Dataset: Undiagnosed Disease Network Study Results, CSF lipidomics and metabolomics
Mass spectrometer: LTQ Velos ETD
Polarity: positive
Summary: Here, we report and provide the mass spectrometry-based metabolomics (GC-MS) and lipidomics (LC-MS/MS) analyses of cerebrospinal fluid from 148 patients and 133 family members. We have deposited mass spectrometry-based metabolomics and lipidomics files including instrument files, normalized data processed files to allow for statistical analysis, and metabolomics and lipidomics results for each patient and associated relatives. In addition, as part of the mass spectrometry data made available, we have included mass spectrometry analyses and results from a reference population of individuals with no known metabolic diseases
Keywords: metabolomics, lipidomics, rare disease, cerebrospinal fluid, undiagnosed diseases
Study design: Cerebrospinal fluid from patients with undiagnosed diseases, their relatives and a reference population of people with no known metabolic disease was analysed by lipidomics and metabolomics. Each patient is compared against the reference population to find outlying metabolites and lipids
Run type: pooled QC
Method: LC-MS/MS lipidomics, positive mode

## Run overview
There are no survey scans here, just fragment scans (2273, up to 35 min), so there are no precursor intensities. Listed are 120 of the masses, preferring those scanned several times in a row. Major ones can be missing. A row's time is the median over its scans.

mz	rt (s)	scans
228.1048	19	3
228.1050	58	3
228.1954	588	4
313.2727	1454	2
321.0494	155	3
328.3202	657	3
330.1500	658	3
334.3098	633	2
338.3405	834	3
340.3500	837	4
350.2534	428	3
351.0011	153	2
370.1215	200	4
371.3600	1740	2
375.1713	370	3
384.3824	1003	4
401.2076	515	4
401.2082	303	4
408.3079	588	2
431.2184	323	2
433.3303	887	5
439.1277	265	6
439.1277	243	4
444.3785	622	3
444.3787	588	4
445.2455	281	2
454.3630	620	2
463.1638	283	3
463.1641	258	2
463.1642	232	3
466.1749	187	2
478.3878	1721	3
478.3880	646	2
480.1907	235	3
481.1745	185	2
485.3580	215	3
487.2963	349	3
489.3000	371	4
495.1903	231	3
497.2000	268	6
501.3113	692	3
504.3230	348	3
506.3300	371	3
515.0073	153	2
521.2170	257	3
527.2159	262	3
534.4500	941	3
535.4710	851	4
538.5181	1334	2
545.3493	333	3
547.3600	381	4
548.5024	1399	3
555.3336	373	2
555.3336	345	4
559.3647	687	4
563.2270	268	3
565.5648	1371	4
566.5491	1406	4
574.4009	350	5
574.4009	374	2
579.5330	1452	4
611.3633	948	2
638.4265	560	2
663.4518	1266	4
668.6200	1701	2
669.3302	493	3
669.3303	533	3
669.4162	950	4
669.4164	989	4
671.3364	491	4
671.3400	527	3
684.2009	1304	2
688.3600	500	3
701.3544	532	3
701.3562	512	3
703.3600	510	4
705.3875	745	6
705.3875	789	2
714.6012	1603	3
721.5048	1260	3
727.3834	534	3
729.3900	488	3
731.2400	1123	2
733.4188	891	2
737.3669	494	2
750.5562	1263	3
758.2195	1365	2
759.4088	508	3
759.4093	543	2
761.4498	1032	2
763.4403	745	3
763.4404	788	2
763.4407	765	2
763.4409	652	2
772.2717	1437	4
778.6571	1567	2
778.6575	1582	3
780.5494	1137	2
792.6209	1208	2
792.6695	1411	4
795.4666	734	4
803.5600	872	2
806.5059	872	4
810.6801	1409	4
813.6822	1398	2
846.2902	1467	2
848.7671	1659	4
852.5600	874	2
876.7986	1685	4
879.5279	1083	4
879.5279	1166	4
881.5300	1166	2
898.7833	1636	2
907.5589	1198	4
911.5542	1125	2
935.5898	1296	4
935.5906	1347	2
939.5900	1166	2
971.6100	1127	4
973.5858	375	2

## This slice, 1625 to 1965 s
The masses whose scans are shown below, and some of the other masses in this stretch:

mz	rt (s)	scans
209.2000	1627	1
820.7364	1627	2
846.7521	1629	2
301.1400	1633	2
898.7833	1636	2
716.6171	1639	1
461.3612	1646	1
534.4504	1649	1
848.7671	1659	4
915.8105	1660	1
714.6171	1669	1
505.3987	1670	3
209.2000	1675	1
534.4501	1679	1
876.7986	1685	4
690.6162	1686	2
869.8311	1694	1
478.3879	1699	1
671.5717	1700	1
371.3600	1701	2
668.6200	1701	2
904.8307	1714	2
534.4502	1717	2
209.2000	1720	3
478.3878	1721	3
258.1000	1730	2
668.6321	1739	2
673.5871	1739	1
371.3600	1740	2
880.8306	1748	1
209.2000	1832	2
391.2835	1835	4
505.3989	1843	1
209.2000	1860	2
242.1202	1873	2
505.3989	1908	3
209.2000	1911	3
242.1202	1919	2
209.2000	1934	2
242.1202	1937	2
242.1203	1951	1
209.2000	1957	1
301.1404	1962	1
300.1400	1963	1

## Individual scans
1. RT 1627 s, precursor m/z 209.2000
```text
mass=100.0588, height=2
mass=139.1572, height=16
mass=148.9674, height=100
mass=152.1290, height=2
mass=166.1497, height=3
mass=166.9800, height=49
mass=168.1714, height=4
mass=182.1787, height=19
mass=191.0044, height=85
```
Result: The ion is C13H25N2+. A better scan would help confirm this. Much of the strong signal is not assigned to this ion.

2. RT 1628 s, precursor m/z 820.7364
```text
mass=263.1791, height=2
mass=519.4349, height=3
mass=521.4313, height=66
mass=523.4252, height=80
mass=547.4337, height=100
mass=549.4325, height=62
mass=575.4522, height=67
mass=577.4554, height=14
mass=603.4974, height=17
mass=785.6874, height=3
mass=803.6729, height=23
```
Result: The ion is C51H98NO6+. A better scan would help confirm this. Much of the strong signal is not assigned to this ion.

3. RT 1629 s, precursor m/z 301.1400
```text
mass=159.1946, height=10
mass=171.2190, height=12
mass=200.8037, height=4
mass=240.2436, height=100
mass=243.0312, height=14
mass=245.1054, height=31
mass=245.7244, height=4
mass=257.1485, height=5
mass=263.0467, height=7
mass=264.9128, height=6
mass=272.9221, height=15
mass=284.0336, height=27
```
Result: The ion is C16H22NaO4+. A better scan would help confirm this.

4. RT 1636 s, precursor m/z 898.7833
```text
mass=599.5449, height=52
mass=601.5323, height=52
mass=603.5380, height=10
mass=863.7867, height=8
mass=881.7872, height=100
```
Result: Tentative composition C57H104NO6+. A better scan would help confirm this.

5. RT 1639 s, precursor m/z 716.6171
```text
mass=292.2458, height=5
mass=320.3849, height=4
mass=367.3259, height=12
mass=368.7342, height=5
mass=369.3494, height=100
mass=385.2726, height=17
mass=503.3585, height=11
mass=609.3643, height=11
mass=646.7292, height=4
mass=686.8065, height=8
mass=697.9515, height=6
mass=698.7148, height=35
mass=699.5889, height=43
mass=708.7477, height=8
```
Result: C45H82NO5+; most likely C45H78O5 as [M+NH4]+. No structure assigned.

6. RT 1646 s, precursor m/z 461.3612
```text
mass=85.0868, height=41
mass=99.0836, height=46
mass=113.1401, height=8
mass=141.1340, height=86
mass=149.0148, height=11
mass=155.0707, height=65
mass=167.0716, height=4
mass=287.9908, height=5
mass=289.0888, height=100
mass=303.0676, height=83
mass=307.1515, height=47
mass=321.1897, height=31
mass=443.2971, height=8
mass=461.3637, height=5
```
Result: Tentative composition C29H49O4+. This ion alone may not settle the call. Much of the strong signal is not assigned to this ion.

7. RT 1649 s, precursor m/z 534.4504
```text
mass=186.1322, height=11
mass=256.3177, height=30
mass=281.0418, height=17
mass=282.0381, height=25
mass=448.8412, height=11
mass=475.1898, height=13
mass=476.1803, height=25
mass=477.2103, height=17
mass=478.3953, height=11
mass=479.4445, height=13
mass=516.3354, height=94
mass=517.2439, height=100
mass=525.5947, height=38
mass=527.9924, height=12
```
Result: Tentative composition C33H60NO4+.

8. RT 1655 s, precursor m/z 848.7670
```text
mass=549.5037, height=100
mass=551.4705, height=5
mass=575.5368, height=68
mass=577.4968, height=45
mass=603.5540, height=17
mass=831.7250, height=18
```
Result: Tentative composition C53H102NO6+.

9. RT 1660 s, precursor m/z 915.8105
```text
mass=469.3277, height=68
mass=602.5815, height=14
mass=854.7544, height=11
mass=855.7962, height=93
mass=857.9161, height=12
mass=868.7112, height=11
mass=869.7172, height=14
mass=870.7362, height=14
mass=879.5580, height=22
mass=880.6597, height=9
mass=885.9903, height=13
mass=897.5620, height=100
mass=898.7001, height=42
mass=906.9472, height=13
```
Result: Tentative composition C57H107N2O6+. This ion alone may not settle the call.

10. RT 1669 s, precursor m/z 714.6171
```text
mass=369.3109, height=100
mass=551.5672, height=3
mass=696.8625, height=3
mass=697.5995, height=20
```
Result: Tentative composition C49H80NO2+. A better scan would help confirm this. Much of the strong signal is not assigned to this ion.

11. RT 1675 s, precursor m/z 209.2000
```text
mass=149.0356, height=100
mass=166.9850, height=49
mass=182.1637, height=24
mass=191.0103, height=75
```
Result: Tentative composition C13H25N2+. A better scan would help confirm this. Much of the strong signal is not assigned to this ion.

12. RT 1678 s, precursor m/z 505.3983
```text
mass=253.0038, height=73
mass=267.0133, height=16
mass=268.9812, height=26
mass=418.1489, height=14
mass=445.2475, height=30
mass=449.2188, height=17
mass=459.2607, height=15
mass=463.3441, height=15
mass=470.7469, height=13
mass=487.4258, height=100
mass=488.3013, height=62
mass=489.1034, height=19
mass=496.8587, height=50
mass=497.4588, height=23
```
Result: Tentative composition C30H53N2O4+. A better scan would help confirm this. Much of the strong signal is not assigned to this ion.

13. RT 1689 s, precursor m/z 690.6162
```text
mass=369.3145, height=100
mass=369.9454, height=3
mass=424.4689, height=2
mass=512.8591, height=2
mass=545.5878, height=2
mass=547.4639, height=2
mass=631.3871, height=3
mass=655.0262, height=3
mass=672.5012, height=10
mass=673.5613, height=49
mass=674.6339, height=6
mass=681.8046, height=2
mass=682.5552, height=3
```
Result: Likely the lipid CE 20:4 (C47H76O2, [M+NH4]+). A better scan would help confirm this.
Annotated peaks:
  369.3145: C26H41O+

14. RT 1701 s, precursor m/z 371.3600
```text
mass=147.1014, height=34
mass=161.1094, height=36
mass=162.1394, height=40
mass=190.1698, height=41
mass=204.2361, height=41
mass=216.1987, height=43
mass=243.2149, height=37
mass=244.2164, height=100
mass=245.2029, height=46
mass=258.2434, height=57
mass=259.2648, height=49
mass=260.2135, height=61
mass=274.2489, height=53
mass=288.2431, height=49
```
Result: Low-mass fragments fit 147.1014 C7H15O3+.

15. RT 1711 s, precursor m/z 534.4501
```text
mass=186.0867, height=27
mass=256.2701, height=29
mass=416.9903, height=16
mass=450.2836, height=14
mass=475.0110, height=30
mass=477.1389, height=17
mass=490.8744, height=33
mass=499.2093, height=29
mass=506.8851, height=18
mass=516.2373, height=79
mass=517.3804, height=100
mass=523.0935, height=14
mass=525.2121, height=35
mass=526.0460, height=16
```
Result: Tentative composition C33H60NO4+. A better scan would help confirm this. Much of the strong signal is not assigned to this ion.

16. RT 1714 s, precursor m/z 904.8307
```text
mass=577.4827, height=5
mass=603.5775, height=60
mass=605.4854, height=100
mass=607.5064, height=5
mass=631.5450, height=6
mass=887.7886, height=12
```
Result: Tentative composition C57H110NO6+. A better scan would help confirm this. Much of the strong signal is not assigned to this ion.

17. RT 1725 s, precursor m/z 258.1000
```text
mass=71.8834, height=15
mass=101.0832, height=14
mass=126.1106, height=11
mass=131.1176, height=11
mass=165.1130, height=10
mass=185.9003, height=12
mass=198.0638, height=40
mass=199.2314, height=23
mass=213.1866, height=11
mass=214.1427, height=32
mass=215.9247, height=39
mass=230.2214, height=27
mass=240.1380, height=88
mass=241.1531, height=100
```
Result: Low-mass fragments fit 165.1130 C8H13N4+, 131.1176 C6H15N2O+.

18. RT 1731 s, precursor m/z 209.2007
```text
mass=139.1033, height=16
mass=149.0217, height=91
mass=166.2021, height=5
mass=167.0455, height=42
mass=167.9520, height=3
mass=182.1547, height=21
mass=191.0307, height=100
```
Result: Tentative composition C13H25N2+. A better scan would help confirm this. Much of the strong signal is not assigned to this ion.

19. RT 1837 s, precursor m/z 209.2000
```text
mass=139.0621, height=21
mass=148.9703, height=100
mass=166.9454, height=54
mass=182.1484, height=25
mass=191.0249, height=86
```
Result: Reads as siloxane background ion. A better scan would help confirm this.

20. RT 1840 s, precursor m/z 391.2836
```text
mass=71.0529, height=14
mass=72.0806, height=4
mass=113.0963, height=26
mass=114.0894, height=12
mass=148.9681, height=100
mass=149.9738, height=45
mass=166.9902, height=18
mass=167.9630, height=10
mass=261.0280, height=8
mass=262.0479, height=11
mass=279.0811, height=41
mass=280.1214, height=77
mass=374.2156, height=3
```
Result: Tentative composition C24H39O4+. A better scan would help confirm this. Much of the strong signal is not assigned to this ion.

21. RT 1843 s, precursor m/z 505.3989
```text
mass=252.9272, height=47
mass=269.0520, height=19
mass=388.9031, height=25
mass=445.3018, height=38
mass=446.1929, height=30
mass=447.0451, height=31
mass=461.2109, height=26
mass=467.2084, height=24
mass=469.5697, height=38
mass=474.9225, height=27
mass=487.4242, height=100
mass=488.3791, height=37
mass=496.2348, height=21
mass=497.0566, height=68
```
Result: Tentative composition C30H53N2O4+. A better scan would help confirm this. Much of the strong signal is not assigned to this ion.

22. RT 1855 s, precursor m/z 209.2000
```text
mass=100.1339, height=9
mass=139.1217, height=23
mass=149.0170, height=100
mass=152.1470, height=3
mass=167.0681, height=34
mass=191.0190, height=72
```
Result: Reads as siloxane background ion. A better scan would help confirm this.

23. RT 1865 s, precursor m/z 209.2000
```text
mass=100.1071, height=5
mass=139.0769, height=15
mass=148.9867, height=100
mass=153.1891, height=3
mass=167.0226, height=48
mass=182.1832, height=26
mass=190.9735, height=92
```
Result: Reads as siloxane background ion. A better scan would help confirm this.

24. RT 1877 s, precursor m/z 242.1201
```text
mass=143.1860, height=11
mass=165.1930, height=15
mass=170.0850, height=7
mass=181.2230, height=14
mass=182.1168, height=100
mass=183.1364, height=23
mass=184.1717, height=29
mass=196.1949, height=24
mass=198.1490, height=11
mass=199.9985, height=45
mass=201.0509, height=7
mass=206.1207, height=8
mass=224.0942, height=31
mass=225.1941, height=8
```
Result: Tentative composition C12H20NO2S+. Much of the strong signal is not assigned to this ion.

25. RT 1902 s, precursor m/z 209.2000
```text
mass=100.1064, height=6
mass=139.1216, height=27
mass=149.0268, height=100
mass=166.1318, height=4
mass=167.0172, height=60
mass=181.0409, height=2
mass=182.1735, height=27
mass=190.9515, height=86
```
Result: Tentative composition C13H25N2+. A better scan would help confirm this. Much of the strong signal is not assigned to this ion.

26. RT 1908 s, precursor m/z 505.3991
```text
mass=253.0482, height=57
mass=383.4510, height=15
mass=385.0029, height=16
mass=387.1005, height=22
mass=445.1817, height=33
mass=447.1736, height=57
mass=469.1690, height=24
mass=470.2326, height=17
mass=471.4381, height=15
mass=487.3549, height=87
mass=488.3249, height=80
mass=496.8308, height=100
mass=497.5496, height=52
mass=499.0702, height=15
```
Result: Tentative composition C30H53N2O4+. A better scan would help confirm this. Much of the strong signal is not assigned to this ion.

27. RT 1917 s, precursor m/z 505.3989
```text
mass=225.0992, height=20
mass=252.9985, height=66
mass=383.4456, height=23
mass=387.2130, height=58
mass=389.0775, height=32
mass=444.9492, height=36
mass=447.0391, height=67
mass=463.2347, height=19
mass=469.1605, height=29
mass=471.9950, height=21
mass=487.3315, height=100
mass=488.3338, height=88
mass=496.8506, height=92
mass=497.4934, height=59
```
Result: Tentative composition C30H53N2O4+. A better scan would help confirm this. Much of the strong signal is not assigned to this ion.

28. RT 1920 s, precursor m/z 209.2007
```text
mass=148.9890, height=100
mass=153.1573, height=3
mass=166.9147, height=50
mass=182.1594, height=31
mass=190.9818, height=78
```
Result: Tentative composition C13H25N2+. A better scan would help confirm this. Much of the strong signal is not assigned to this ion.

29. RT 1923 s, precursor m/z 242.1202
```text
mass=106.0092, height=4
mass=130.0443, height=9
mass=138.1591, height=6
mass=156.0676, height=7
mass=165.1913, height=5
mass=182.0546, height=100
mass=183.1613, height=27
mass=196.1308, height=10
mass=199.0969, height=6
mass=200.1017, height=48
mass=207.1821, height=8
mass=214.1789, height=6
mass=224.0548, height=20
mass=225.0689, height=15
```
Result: Tentative composition C12H20NO2S+. A better scan would help confirm this. Much of the strong signal is not assigned to this ion.

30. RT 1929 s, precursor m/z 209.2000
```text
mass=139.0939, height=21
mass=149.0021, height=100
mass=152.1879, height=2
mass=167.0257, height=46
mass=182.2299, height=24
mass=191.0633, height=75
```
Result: Tentative composition C13H25N2+. A better scan would help confirm this. Much of the strong signal is not assigned to this ion.

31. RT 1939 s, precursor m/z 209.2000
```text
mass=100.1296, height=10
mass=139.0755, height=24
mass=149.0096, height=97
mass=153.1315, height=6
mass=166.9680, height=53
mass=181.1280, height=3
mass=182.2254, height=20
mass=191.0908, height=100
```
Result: Tentative composition C13H25N2+. A better scan would help confirm this. Much of the strong signal is not assigned to this ion.

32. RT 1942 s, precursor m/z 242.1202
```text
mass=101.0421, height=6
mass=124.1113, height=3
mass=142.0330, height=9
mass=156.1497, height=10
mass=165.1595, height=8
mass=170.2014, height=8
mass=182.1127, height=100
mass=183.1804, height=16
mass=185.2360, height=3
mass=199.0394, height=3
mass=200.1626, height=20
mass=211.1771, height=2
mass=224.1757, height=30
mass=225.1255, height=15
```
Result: Tentative composition C12H20NO2S+.
Annotated peaks:
  101.0421: C5H9S+

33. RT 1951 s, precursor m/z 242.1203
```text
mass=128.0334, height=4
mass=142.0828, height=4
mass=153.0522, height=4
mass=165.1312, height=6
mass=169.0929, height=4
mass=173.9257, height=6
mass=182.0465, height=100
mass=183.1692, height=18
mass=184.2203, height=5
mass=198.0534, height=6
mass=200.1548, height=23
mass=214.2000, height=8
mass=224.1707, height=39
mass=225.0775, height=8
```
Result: Tentative composition C12H20NO2S+. A better scan would help confirm this. Much of the strong signal is not assigned to this ion.

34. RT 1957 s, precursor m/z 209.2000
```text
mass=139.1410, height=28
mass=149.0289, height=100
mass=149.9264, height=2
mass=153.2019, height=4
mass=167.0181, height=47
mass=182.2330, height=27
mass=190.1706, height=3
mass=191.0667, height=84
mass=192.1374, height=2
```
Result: Reads as siloxane background ion. A better scan would help confirm this.

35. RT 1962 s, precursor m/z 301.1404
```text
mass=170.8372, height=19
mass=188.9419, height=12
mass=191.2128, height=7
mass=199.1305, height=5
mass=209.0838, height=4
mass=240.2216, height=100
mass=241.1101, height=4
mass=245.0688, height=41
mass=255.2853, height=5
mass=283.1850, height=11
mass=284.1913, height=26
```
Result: The ion is C16H22NaO4+. This ion alone may not settle the call.

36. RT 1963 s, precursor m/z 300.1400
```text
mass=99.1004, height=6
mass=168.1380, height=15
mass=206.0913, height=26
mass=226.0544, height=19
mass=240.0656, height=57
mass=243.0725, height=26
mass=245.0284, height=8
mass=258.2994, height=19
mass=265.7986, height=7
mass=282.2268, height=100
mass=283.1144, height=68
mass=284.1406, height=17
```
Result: Mass differences fit NH3 to 283.1144. Low-mass fragments fit 168.1380 C10H18NO+.

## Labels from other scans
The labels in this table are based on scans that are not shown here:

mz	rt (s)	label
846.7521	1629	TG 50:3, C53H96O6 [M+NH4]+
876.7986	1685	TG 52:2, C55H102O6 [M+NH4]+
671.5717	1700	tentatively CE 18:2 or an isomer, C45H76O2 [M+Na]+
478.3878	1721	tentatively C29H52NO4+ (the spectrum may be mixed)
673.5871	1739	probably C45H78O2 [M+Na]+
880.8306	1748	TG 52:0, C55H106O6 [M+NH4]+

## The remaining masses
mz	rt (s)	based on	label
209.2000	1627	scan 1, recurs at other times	probably C13H25N2+ (the spectrum may be mixed) (perhaps background, or a peak's tail)
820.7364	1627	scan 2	probably C51H98NO6+ (the spectrum may be mixed)
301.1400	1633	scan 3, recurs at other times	probably C16H22NaO4+ (perhaps background, or a peak's tail)
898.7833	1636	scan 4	tentatively C57H104NO6+
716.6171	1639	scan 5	probably C45H78O5 [M+NH4]+
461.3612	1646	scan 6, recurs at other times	tentatively C29H49O4+ (the spectrum may be mixed) (perhaps background, or a peak's tail)
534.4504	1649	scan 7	tentatively C33H60NO4+
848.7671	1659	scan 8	tentatively C53H102NO6+
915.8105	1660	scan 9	tentatively C57H107N2O6+
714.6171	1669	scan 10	tentatively C49H80NO2+ (the spectrum may be mixed)
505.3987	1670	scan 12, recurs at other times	tentatively C30H53N2O4+ (the spectrum may be mixed) (perhaps background, or a peak's tail)
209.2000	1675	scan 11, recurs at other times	tentatively C13H25N2+ (the spectrum may be mixed) (perhaps background, or a peak's tail)
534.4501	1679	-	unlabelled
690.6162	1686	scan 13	likely CE 20:4, C47H76O2 [M+NH4]+
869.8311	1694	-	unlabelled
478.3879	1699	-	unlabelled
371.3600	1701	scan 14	unlabelled
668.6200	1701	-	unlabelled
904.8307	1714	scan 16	tentatively C57H110NO6+ (the spectrum may be mixed)
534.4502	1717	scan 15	tentatively C33H60NO4+ (the spectrum may be mixed)
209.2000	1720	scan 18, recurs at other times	tentatively C13H25N2+ (the spectrum may be mixed) (perhaps background, or a peak's tail)
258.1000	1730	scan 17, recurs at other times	unlabelled (perhaps background, or a peak's tail)
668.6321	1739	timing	probably [M+NH4]+ of the molecule that gives 673.5871 (C45H78O2)
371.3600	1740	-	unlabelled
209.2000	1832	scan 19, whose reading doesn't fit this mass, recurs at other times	unlabelled (perhaps background, or a peak's tail)
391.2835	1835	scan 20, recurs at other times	tentatively C24H39O4+ (the spectrum may be mixed) (perhaps background, or a peak's tail)
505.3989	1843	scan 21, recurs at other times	tentatively C30H53N2O4+ (the spectrum may be mixed) (perhaps background, or a peak's tail)
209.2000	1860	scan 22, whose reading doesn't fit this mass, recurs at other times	unlabelled (perhaps background, or a peak's tail)
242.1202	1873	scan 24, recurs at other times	tentatively C12H20NO2S+ (the spectrum may be mixed) (perhaps background, or a peak's tail)
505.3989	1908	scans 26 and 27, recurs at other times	tentatively C30H53N2O4+ (the spectrum may be mixed) (perhaps background, or a peak's tail)
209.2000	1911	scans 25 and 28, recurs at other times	tentatively C13H25N2+ (the spectrum may be mixed) (perhaps background, or a peak's tail)
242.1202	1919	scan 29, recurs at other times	tentatively C12H20NO2S+ (the spectrum may be mixed) (perhaps background, or a peak's tail)
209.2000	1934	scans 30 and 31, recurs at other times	tentatively C13H25N2+ (the spectrum may be mixed) (perhaps background, or a peak's tail)
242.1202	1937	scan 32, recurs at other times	tentatively C12H20NO2S+ (perhaps background, or a peak's tail)
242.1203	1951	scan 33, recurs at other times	tentatively C12H20NO2S+ (the spectrum may be mixed) (perhaps background, or a peak's tail)
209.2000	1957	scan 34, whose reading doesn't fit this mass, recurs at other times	unlabelled (perhaps background, or a peak's tail)
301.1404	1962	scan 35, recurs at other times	probably C16H22NaO4+ (perhaps background, or a peak's tail)
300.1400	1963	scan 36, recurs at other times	unlabelled (perhaps background, or a peak's tail)

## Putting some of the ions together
- At 1739 s, 2 masses probably come from one molecule, C45H78O2: 673.5871 [M+Na]+ and 668.6321 [M+NH4]+.